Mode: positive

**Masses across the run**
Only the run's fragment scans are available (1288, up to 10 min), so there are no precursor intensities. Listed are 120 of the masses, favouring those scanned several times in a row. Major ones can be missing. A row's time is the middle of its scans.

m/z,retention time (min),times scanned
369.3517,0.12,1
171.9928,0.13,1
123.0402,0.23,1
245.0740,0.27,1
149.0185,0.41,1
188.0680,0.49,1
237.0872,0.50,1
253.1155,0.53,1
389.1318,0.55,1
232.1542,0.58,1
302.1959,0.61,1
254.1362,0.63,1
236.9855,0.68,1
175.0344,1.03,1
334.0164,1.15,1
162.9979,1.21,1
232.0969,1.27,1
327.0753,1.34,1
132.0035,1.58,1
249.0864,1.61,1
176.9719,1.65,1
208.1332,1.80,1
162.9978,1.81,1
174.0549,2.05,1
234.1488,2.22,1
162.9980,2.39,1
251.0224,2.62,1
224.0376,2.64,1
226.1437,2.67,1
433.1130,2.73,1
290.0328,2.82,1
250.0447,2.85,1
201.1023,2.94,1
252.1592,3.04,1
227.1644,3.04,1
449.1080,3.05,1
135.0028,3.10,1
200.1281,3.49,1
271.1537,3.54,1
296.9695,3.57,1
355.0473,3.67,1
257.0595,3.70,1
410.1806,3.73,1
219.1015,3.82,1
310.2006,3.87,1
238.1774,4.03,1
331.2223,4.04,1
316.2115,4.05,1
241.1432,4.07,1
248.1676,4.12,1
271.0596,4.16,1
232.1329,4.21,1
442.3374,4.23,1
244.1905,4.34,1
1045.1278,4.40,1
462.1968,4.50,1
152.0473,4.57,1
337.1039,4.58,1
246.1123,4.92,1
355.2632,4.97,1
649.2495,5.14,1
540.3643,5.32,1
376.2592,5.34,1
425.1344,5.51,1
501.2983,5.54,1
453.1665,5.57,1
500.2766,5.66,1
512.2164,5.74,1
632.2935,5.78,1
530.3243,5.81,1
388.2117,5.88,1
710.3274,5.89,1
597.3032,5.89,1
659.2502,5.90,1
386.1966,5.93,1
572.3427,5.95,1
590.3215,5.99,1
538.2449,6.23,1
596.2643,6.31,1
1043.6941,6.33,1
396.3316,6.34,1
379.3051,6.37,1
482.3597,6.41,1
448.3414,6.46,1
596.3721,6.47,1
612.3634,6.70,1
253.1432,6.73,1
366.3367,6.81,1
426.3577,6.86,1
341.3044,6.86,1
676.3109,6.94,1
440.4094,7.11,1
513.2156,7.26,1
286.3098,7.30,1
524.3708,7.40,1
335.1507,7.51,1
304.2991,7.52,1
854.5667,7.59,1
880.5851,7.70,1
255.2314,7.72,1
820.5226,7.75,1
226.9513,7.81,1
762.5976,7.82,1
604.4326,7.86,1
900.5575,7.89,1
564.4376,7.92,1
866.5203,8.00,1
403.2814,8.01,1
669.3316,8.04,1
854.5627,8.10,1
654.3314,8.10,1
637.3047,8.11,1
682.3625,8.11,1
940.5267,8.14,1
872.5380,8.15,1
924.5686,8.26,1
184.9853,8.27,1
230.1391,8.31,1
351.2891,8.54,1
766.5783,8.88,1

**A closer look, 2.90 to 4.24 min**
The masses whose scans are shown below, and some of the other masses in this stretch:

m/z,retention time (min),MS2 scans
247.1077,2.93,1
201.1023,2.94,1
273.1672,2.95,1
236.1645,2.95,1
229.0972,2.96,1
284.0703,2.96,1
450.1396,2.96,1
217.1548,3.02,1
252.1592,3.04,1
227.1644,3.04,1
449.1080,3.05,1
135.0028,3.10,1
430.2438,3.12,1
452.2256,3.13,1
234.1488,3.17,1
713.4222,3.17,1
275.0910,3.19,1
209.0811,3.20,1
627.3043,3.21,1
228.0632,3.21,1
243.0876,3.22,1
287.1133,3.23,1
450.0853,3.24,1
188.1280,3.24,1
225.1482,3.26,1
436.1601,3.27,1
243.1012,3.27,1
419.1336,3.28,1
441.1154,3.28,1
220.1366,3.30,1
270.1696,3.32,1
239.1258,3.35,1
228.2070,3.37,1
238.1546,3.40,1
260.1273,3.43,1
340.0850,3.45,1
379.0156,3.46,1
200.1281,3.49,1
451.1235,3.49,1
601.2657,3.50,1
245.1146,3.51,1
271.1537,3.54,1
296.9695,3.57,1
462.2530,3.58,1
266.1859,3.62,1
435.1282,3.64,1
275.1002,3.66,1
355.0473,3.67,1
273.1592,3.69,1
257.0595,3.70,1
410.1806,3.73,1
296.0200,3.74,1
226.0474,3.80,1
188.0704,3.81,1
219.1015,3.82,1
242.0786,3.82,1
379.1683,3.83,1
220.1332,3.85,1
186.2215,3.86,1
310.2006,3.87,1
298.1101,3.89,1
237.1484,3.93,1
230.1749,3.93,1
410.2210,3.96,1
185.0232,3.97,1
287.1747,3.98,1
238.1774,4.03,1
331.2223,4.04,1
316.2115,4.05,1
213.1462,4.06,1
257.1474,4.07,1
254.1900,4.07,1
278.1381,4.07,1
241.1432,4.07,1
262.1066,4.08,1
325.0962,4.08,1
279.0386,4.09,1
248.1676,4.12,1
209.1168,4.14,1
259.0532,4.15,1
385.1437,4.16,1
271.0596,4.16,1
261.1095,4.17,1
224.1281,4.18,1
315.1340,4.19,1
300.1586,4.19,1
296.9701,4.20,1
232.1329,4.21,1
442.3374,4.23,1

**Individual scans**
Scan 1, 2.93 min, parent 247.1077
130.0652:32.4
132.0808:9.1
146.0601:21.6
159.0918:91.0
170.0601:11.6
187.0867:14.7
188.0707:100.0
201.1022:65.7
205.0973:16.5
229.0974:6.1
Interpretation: [M+H]+ of N-Acetyltryptophan (C13H14N2O3); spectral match. CC(=O)NC(Cc1c[nH]c2ccccc12)C(=O)O. (Organic acids and derivatives > Carboxylic acids and derivatives).
Assigned peaks: 130.0652: C9H8N+ indolylmethyl (quinolinium); 132.0808: C9H10N+ from *Cc1c[nH]c2ccccc12; 146.0601: C9H8NO+; 159.0918: C10H11N2+ tryptophan immonium; 170.0601: C11H8NO+; 187.0867: C11H11N2O+; 188.0707: C11H10NO2+ from *C(Cc1c[nH]c2ccccc12)C(=O)O; 201.1022: C12H13N2O+; 205.0973: C11H13N2O2+; 229.0974: C13H13N2O2+

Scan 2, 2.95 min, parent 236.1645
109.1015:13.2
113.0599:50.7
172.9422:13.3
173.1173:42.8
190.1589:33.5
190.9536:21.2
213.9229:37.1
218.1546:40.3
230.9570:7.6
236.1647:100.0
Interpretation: Likely formula C14H21NO2 ([M+H]+, ion C14H22NO2+).

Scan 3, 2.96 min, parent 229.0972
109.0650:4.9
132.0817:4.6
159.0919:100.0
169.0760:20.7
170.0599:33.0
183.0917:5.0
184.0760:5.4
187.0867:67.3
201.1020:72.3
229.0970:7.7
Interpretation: Elutes with scan 1, and together they fit one molecule, C13H14N2O3, as [M+H]+ there and [M+H-H2O]+ here. The ion is then C13H13N2O2+.
Assigned peaks: 109.0650: C7H9O+; 132.0817: C9H10N+; 159.0919: C10H11N2+; 169.0760: C11H9N2+; 170.0599: C11H8NO+; 183.0917: C12H11N2+; 184.0760: C12H10NO+; 187.0867: C11H11N2O+; 201.1020: C12H13N2O+; 229.0970: C13H13N2O2+ (precursor)

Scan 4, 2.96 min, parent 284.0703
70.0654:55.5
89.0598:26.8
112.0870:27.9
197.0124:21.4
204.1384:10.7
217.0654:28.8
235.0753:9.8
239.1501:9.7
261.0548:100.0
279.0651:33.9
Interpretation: Fragments with one fitting formula: 112.0870 C5H10N3+, 89.0598 C4H9O2+, 70.0654 C4H8N+. Often a marker: 89.0598 (polyethylene glycol unit), 70.0654 (proline immonium); isomers are possible. No formula scored well. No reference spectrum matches.

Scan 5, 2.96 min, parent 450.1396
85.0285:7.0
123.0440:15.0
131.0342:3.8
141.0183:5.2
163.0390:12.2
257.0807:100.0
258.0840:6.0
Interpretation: Likely formula C21H20O10 ([M+NH4]+, ion C21H24NO10+). Class: Isoflavonoids.
Chance of each structure for C21H20O10 [M+NH4]+: O=C1c2ccc(O)cc2OCC1c1ccc(OC2OC(C(=O)O)C(O)C(O)C2O)cc1 (in silico) 18%; Dihydrodaidzein 7-O-glucuronide, O=C1c2ccc(OC3OC(C(=O)O)C(O)C(O)C3O)cc2OCC1c1ccc(O)cc1 11%; none of these 71%
Assigned peaks: 85.0285: C4H5O2+; 123.0440: C7H7O2+; 141.0183: C6H5O4+; 163.0390: C9H7O3+; 257.0807: C15H13O4+

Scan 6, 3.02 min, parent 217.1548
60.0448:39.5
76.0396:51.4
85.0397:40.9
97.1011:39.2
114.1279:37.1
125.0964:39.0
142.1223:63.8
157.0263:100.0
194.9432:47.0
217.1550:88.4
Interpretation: The ion is C10H21N2O3+. Class: Carboxylic acids and derivatives.
Assigned peaks: 60.0448: C2H6NO+; 76.0396: C2H6NO2+; 85.0397: C3H5N2O+; 97.1011: C7H13+; 114.1279: C7H16N+; 125.0964: C8H13O+; 142.1223: C8H16NO+; 217.1550: C10H21N2O3+ (precursor)

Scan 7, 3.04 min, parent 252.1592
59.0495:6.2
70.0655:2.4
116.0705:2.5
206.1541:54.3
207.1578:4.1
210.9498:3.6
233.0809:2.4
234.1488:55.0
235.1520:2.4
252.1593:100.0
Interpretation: Likely formula C14H21NO3 ([M+H]+, ion C14H22NO3+).
Chance of each structure for C14H21NO3 [M+H]+: CC(C)CC(NCCc1ccc(O)cc1)C(=O)O 10%; 8-(5-hydroxy-6-methyl-2-pyridinyl)octanoic acid, Cc1nc(CCCCCCCC(=O)O)ccc1O 6%; 2-[(2-hydroxy-2-phenylethyl)amino]-4-methylpentanoic acid, CC(C)CC(NCC(O)c1ccccc1)C(=O)O 5%; none of these 79%
Assigned peaks: 59.0495: C3H7O+; 70.0655: C4H8N+; 116.0705: C5H10NO2+; 206.1541: C13H20NO+; 234.1488: C14H20NO2+; 252.1593: C14H22NO3+ (precursor)

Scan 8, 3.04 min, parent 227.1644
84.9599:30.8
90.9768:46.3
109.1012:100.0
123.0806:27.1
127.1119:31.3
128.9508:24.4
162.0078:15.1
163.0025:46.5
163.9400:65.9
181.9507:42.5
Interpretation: The ion is C13H23O3+. This scan alone may not settle the call. Much of the strong signal is not assigned to this ion.

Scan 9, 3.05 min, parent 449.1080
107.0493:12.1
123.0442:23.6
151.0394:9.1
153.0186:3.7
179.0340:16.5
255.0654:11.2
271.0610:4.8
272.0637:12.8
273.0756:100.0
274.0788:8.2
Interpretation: The ion is C21H21O11+.
Assigned peaks: 107.0493: C7H7O+; 123.0442: C7H7O2+; 151.0394: C8H7O3+; 179.0340: C9H7O4+; 255.0654: C15H11O4+; 271.0610: C15H11O5+; 273.0756: C15H13O5+

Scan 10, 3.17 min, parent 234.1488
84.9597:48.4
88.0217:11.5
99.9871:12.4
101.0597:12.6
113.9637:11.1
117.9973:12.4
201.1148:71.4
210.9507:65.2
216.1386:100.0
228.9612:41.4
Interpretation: The ion is C14H20NO2+. Much of the strong signal is not assigned to this ion.

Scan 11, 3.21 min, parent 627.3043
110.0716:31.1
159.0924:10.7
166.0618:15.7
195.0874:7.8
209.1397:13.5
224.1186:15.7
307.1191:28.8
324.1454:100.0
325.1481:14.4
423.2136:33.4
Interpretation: Ion formula probably C31H41N6O8+. The selected precursor is its M+2 isotope peak.

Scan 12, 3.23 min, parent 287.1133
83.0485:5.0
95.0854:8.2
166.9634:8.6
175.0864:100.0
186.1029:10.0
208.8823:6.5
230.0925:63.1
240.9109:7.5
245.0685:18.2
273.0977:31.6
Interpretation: Likely formula C14H14N4O3 ([M+H]+, ion C14H15N4O3+). Class: Pteridines and derivatives.
Chance of each structure for C14H14N4O3 [M+H]+: 10-(methoxymethyl)-7,8-dimethylbenzo[g]pteridine-2,4-dione, COCn1c2nc(=O)[nH]c(=O)c-2nc2cc(C)c(C)cc21 32%; 10-(2-hydroxyethyl)-7,8-dimethylbenzo[g]pteridine-2,4-dione, Cc1cc2nc3c(=O)[nH]c(=O)nc-3n(CCO)c2cc1C 8%; COCn1c(=O)nc(O)c2nc3cc(C)c(C)cc3nc21 (in silico) 4%; Cc1cc2c(cc1C)[n+]([O-])c1c(=O)n(C)c(=O)nc-1n2C 3%; none of these 53%
Assigned peaks: 83.0485: C5H7O+; 95.0854: C7H11+; 175.0864: C10H11N2O+; 186.1029: C11H12N3+; 230.0925: C12H12N3O2+; 273.0977: C13H13N4O3+

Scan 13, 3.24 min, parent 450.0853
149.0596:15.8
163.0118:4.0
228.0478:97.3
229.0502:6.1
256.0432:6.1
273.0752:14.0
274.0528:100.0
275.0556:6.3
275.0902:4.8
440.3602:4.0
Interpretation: Precursor ion composition C20H20NO9S+; no structure assigned.
Assigned peaks: 149.0596: C9H9O2+; 228.0478: C13H10NOS+; 256.0432: C14H10NO2S+; 273.0752: C15H13O5+; 274.0528: C14H12NO3S+; 275.0902: C15H15O5+

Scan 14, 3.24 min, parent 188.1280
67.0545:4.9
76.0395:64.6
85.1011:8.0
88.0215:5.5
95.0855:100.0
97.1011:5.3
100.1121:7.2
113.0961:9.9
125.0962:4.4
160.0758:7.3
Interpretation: Likely formula C9H17NO3 ([M+H]+, ion C9H18NO3+).
Chance of each structure for C9H17NO3 [M+H]+: N-Heptanoylglycine, CCCCCCC(=O)NCC(=O)O 47%; 4-methylhexanoylglycine, CCC(C)CCC(=O)NCC(=O)O 14%; CC(C)CCCC(=O)NCC(=O)O (in silico) 4%; none of these 35%
Assigned peaks: 67.0545: C5H7+; 76.0395: C2H6NO2+; 85.1011: C6H13+; 95.0855: C7H11+; 97.1011: C7H13+; 100.1121: C6H14N+; 113.0961: C7H13O+; 125.0962: C8H13O+

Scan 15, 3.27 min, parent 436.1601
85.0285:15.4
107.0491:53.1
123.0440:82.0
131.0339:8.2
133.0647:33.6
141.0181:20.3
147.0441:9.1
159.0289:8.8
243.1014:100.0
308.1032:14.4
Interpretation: Likely formula C21H22O9 ([M+NH4]+, ion C21H26NO9+). Class: Isoflavonoids.
Chance of each structure for C21H22O9 [M+NH4]+: Equol 7-O-glucuronide, O=C(O)C1OC(Oc2ccc3c(c2)OCC(c2ccc(O)cc2)C3)C(O)C(O)C1O 27%; Equol 4'-O-glucuronide, O=C(O)C1OC(Oc2ccc(C3COc4cc(O)ccc4C3)cc2)C(O)C(O)C1O 9%; none of these 64%
Assigned peaks: 85.0285: C4H5O2+; 107.0491: C7H7O+; 123.0440: C7H7O2+; 131.0339: C5H7O4+; 133.0647: C9H9O+; 141.0181: C6H5O4+; 147.0441: C9H7O2+; 159.0289: C6H7O5+; 243.1014: C15H15O3+; 308.1032: C19H16O4+•

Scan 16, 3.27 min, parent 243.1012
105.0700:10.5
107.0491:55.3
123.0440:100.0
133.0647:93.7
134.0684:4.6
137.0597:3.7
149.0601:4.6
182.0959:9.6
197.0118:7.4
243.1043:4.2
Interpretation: Putatively Equol (C15H14O3, [M+H]+): Oc1ccc(C2COc3cc(O)ccc3C2)cc1 Stereochemistry is not determined. (Phenylpropanoids and polyketides > Isoflavonoids).
Assigned peaks: 105.0700: C8H9+; 107.0491: C7H7O+ hydroxybenzyl; 123.0440: C7H7O2+; 133.0647: C9H9O+; 137.0597: C8H9O2+; 149.0601: C9H9O2+ from *C1COc2cc(O)ccc2C1; 243.1043: C15H15O3+ (precursor)

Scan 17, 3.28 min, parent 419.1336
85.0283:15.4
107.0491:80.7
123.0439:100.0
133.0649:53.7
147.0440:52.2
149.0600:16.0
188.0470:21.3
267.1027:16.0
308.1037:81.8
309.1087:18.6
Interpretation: Elutes with scan 15, and together they fit one molecule, C21H22O9, as [M+NH4]+ there and [M+H]+ here. That would make the ion C21H23O9+.
Chance of each structure for C21H22O9 [M+H]+: Equol 7-O-glucuronide, O=C(O)C1OC(Oc2ccc3c(c2)OCC(c2ccc(O)cc2)C3)C(O)C(O)C1O 48%; Equol 4'-O-glucuronide, O=C(O)C1OC(Oc2ccc(C3COc4cc(O)ccc4C3)cc2)C(O)C(O)C1O 11%; none of these 41%
Assigned peaks: 85.0283: C4H5O2+; 107.0491: C7H7O+; 123.0439: C7H7O2+; 133.0649: C9H9O+; 147.0440: C9H7O2+; 149.0600: C9H9O2+; 188.0470: C11H8O3+•; 267.1027: C17H15O3+; 308.1037: C19H16O4+•

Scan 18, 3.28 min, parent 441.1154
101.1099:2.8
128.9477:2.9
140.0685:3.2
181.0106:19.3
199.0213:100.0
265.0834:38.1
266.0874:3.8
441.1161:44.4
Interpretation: Elutes with scan 15, and together they fit one molecule, C21H22O9, as [M+NH4]+ there and [M+Na]+ here. That would make the ion C21H22NaO9+.
Chance of each structure for C21H22O9 [M+Na]+: Equol 4'-O-glucuronide, O=C(O)C1OC(Oc2ccc(C3COc4cc(O)ccc4C3)cc2)C(O)C(O)C1O 12%; Equol 7-O-glucuronide, O=C(O)C1OC(Oc2ccc3c(c2)OCC(c2ccc(O)cc2)C3)C(O)C(O)C1O 10%; none of these 78%
Assigned peaks: 181.0106: C6H6NaO5+; 199.0213: C6H8NaO6+; 265.0834: C15H14NaO3+; 441.1161: C21H22NaO9+ (precursor)

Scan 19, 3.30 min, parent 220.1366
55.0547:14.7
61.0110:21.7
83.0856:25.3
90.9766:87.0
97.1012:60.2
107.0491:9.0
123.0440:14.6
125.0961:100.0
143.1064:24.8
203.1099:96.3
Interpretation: The ion is C10H22NO2S+. Class: Lactones.
Assigned peaks: 55.0547: C4H7+; 61.0110: C2H5S+; 83.0856: C6H11+; 97.1012: C7H13+; 107.0491: C7H7O+; 125.0961: C8H13O+; 143.1064: C8H15O2+; 203.1099: C10H19O2S+

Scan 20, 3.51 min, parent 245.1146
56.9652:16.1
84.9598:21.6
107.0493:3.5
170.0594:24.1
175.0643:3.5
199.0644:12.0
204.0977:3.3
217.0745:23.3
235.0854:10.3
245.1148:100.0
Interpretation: Fragments with one fitting formula: 107.0493 C7H7O+. No formula scored well. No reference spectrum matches.

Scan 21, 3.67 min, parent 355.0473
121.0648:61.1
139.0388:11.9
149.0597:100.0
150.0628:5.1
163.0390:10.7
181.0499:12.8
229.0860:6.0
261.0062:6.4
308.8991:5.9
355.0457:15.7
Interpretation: Fragments with one fitting formula: 139.0388 C7H7O3+, 121.0648 C8H9O+. Ranked ion formulas (unconfirmed): C15H15O8S+, score 0.38. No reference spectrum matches.

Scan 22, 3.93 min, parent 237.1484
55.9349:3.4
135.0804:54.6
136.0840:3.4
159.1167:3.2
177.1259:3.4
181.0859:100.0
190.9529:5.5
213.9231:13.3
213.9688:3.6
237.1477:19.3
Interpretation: Ion formula probably C14H21O3+. The call may need more than this one scan.
Assigned peaks: 135.0804: C9H11O+; 181.0859: C10H13O3+; 237.1477: C14H21O3+ (precursor)

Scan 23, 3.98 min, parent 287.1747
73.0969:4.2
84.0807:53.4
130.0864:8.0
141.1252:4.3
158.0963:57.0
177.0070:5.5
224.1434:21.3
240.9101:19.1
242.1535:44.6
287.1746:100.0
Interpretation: Ion formula probably C17H23N2O2+.
Assigned peaks: 84.0807: C5H10N+; 130.0864: C6H12NO2+; 158.0963: C11H12N+; 224.1434: C16H18N+; 242.1535: C16H20NO+; 287.1746: C17H23N2O2+ (precursor)

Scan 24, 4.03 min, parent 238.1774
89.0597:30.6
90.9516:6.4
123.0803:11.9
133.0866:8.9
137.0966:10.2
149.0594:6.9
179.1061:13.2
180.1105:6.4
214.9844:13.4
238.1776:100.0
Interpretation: Likely formula C12H25NO2 ([M+Na]+, ion C12H25NNaO2+). Another ion of the same compound would help confirm this.
Assigned peaks: 123.0803: C8H11O+; 137.0966: C9H13O+; 238.1776: C12H25NNaO2+ (precursor)

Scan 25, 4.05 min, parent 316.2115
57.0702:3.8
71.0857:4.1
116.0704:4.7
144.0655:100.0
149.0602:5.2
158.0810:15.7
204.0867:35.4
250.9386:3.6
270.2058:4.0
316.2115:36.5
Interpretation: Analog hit: a known compound | CCCCCC(CC)NC(CCCC(=O)O)C(=O)O | [M+H]+ | delta +42.0106 | +C2H2O. Ion C16H30NO5+, neutral C16H29NO5. The scaffold is a hypothesis.
Assigned peaks: 57.0702: C4H9+; 71.0857: C5H11+; 116.0704: C5H10NO2+; 144.0655: C6H10NO3+; 158.0810: C7H12NO3+; 204.0867: C8H14NO5+; 270.2058: C15H28NO3+; 316.2115: C16H30NO5+ (precursor)

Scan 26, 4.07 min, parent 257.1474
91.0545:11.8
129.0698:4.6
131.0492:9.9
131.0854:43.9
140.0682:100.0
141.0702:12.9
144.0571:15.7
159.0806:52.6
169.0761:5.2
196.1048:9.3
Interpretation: No formula scored well. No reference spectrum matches.

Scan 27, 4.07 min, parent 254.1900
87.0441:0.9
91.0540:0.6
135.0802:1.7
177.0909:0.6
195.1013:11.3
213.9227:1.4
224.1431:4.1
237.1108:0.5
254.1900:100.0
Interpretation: Fragments with one fitting formula: 91.0540 C7H7+. No formula scored well. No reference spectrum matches.

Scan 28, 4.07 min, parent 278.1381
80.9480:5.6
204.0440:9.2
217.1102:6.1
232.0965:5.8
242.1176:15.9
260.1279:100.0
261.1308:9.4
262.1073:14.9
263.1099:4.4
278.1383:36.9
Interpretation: Ion formula probably C15H20NO4+.
Assigned peaks: 232.0965: C13H14NO3+; 242.1176: C15H16NO2+; 260.1279: C15H18NO3+; 262.1073: C14H16NO4+; 278.1383: C15H20NO4+ (precursor)

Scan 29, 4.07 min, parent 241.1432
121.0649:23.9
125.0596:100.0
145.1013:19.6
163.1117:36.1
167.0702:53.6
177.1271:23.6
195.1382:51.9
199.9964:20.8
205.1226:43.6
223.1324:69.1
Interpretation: Likely formula C13H20O4 ([M+H]+, ion C13H21O4+).
Assigned peaks: 121.0649: C8H9O+; 125.0596: C7H9O2+; 145.1013: C11H13+; 163.1117: C11H15O+; 167.0702: C9H11O3+; 177.1271: C12H17O+; 195.1382: C12H19O2+; 205.1226: C13H17O2+; 223.1324: C13H19O3+

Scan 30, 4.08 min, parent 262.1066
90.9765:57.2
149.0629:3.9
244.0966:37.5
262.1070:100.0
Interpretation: Ion formula probably C14H16NO4+.

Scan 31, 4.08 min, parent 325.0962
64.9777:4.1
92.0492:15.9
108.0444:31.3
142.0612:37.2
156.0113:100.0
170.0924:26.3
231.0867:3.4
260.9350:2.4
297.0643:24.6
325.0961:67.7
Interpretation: Likely formula C13H16N4O4S ([M+H]+, ion C13H17N4O4S+). Class: Benzene and substituted derivatives.
Chance of each structure for C13H16N4O4S [M+H]+: CCOc1nc(NS(=O)(=O)c2ccc(N)cc2)cc(OC)n1 (in silico) 9%; CCOc1cc(NS(=O)(=O)c2ccc(N)cc2)nc(OC)n1 (in silico) 5%; CCOc1cc(OC)nc(NS(=O)(=O)c2ccc(N)cc2)n1 (in silico) 3%; none of these 83%
Assigned peaks: 92.0492: C6H6N+; 108.0444: C6H6NO+; 142.0612: C5H8N3O2+; 156.0113: C6H6NO2S+; 170.0924: C7H12N3O2+; 297.0643: C11H13N4O4S+; 325.0961: C13H17N4O4S+ (precursor)

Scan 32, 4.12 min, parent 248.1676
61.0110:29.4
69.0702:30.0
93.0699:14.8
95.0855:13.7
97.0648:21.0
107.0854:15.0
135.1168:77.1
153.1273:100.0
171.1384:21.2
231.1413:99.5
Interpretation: The ion is C12H26NO2S+.
Assigned peaks: 61.0110: C2H5S+; 69.0702: C5H9+; 93.0699: C7H9+; 95.0855: C7H11+; 97.0648: C6H9O+; 107.0854: C8H11+; 135.1168: C10H15+; 153.1273: C10H17O+; 171.1384: C10H19O2+; 231.1413: C12H23O2S+

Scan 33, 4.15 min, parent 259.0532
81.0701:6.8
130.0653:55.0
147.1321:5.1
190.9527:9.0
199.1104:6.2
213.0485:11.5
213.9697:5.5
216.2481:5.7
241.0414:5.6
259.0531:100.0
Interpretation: [M+H]+ of C13H10N2O2S; best candidate, uncertain: 2-(1H-indol-3-ylmethyl)-1,3-thiazole-4-carboxylic acid, O=C(O)c1csc(Cc2c[nH]c3ccccc23)n1.
Chance of each structure for C13H10N2O2S [M+H]+: 2-(1H-indol-3-ylmethyl)-1,3-thiazole-4-carboxylic acid, O=C(O)c1csc(Cc2c[nH]c3ccccc23)n1 62%; none of these 38%
Assigned peaks: 130.0653: C9H8N+; 213.0485: C12H9N2S+; 259.0531: C13H11N2O2S+ (precursor)

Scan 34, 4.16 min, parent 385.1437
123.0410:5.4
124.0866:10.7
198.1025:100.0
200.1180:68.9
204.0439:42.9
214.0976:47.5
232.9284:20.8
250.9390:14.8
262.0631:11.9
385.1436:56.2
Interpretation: Likely formula C18H20N6O2S ([M+H]+, ion C18H21N6O2S+). Class: Benzene and substituted derivatives.
Chance of each structure for C18H20N6O2S [M+H]+: Cc1cc(C)nc(Nc2ccc(S(=O)(=O)Nc3nc(C)cc(C)n3)cc2)n1 (in silico) 23%; none of these 77%
Assigned peaks: 124.0866: C6H10N3+; 200.1180: C12H14N3+; 214.0976: C12H12N3O+; 262.0631: C10H10N6OS+•; 385.1436: C18H21N6O2S+ (precursor)

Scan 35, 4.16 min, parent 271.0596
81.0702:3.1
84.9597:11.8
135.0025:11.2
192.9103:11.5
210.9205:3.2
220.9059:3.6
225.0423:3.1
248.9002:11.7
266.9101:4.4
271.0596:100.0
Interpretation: Fragments with one fitting formula: 81.0702 C6H9+. No formula scored well. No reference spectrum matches.

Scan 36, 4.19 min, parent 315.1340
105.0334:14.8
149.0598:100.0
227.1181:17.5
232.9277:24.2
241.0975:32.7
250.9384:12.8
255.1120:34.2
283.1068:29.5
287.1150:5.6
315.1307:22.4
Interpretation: Likely formula C17H18N2O4 ([M+H]+, ion C17H19N2O4+).
Assigned peaks: 105.0334: C7H5O+; 149.0598: C9H9O2+; 227.1181: C14H15N2O+; 241.0975: C14H13N2O2+; 255.1120: C15H15N2O2+; 283.1068: C16H15N2O3+; 315.1307: C17H19N2O4+ (precursor)

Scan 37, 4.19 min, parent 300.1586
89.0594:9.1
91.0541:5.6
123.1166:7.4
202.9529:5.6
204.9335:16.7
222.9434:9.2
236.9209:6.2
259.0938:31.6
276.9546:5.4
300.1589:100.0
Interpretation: Ion formula probably C18H22NO3+. This scan alone may not settle the call.

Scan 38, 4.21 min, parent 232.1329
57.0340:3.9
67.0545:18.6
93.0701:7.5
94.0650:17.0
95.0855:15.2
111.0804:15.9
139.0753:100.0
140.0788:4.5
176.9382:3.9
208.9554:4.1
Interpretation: Likely formula C14H17NO2 ([M+H]+, ion C14H18NO2+). Class: Benzene and substituted derivatives.
Chance of each structure for C14H17NO2 [M+H]+: 6-ethyl-N-phenyl-3,4-dihydro-2H-pyran-5-carboxamide, CCC1=C(C(=O)Nc2ccccc2)CCCO1 13%; O=C(CC1CCCCC1=O)Nc1ccccc1 (in silico) 10%; none of these 77%
Assigned peaks: 67.0545: C5H7+; 93.0701: C7H9+; 94.0650: C6H8N+; 95.0855: C7H11+; 111.0804: C7H11O+; 139.0753: C8H11O2+

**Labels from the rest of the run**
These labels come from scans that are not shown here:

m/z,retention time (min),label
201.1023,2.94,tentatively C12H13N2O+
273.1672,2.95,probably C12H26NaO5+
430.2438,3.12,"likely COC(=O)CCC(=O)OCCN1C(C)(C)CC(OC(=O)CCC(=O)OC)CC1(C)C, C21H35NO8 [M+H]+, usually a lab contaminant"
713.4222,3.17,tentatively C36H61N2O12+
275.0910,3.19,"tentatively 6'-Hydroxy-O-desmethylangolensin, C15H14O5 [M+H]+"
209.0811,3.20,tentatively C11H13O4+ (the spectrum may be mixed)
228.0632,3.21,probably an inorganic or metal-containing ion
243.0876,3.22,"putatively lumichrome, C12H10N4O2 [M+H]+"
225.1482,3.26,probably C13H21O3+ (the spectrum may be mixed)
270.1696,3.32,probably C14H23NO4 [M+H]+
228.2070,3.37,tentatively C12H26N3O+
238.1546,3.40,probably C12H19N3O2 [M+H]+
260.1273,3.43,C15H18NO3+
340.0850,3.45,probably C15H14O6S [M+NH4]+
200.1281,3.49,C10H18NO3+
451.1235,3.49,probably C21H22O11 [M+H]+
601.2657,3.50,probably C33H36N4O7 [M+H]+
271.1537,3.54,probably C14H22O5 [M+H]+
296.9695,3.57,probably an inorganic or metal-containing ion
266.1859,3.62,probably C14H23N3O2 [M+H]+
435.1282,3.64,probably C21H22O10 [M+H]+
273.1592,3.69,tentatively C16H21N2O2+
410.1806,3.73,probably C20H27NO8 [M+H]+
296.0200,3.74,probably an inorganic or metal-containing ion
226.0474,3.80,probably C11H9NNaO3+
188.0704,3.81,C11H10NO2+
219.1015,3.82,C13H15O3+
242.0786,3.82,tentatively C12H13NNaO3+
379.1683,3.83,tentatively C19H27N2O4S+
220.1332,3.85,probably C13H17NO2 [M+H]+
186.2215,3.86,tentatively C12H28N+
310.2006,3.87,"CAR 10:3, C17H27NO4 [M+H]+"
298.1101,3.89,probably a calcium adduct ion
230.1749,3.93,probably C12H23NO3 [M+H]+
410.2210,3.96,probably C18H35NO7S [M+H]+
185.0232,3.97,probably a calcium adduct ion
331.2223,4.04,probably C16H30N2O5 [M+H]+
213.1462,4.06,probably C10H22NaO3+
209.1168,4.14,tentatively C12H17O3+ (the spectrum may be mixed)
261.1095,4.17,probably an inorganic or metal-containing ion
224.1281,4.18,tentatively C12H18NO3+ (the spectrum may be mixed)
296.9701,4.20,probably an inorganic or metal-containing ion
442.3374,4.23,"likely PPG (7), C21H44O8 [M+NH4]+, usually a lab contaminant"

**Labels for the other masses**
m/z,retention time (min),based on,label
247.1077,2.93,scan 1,"putatively N-Acetyltryptophan, C13H14N2O3 [M+H]+"
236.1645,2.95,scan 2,probably C14H21NO2 [M+H]+
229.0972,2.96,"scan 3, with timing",probably [M+H-H2O]+ of the molecule that gives 247.1077 (putatively N-Acetyltryptophan)
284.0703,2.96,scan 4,unassigned
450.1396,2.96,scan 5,probably C21H20O10 [M+NH4]+
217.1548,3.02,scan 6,C10H21N2O3+
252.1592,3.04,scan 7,probably C14H21NO3 [M+H]+
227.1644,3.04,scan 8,probably C13H23O3+ (the spectrum may be mixed)
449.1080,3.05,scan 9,C21H21O11+
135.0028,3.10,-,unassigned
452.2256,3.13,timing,"probably [M+Na]+ of the molecule that gives 430.2438 (C21H35NO8), usually a lab contaminant"
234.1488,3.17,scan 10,probably C14H20NO2+ (the spectrum may be mixed)
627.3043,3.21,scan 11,perhaps an isotope peak of C31H41N6O8+
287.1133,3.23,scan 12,probably C14H14N4O3 [M+H]+
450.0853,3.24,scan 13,C20H20NO9S+
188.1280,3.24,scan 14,probably C9H17NO3 [M+H]+
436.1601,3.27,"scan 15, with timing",probably [M+NH4]+ of the molecule that gives 419.1336 (C21H22O9)
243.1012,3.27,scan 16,"putatively Equol, C15H14O3 [M+H]+"
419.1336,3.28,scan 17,probably C21H22O9 [M+H]+
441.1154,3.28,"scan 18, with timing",probably [M+Na]+ of the molecule that gives 419.1336 (C21H22O9)
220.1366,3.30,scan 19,C10H22NO2S+
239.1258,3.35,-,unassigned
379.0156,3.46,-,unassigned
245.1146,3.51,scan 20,unassigned
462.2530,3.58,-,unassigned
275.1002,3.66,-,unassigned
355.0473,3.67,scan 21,unassigned
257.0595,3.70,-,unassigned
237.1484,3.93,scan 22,tentatively C14H21O3+
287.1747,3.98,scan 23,tentatively C17H23N2O2+
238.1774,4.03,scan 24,probably C12H25NO2 [M+Na]+
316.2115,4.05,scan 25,probably C16H29NO5 [M+H]+
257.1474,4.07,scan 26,unassigned
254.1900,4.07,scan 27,unassigned
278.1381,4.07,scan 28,tentatively C15H20NO4+
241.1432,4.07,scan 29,probably C13H20O4 [M+H]+
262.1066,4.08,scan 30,tentatively C14H16NO4+
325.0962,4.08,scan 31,probably C13H16N4O4S [M+H]+
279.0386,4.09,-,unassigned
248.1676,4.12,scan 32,C12H26NO2S+
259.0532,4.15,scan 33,"tentatively 2-(1H-indol-3-ylmethyl)-1,3-thiazole-4-carboxylic acid, C13H10N2O2S [M+H]+"
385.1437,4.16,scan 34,probably C18H20N6O2S [M+H]+
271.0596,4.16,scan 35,unassigned
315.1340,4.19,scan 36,probably C17H18N2O4 [M+H]+
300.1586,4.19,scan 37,tentatively C18H22NO3+
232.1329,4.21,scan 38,probably C14H17NO2 [M+H]+

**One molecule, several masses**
- At 2.93 min, 2 masses probably come from one molecule, putatively N-Acetyltryptophan (C13H14N2O3): 247.1077 [M+H]+ and 229.0972 [M+H-H2O]+.
- At 3.12 min, 2 masses probably come from one molecule, likely COC(=O)CCC(=O)OCCN1C(C)(C)CC(OC(=O)CCC(=O)OC)CC1(C)C (C21H35NO8), usually a lab contaminant: 430.2438 [M+H]+ and 452.2256 [M+Na]+.
- At 3.28 min, 3 masses probably come from one molecule, C21H22O9: 419.1336 [M+H]+, 441.1154 [M+Na]+ and 436.1601 [M+NH4]+.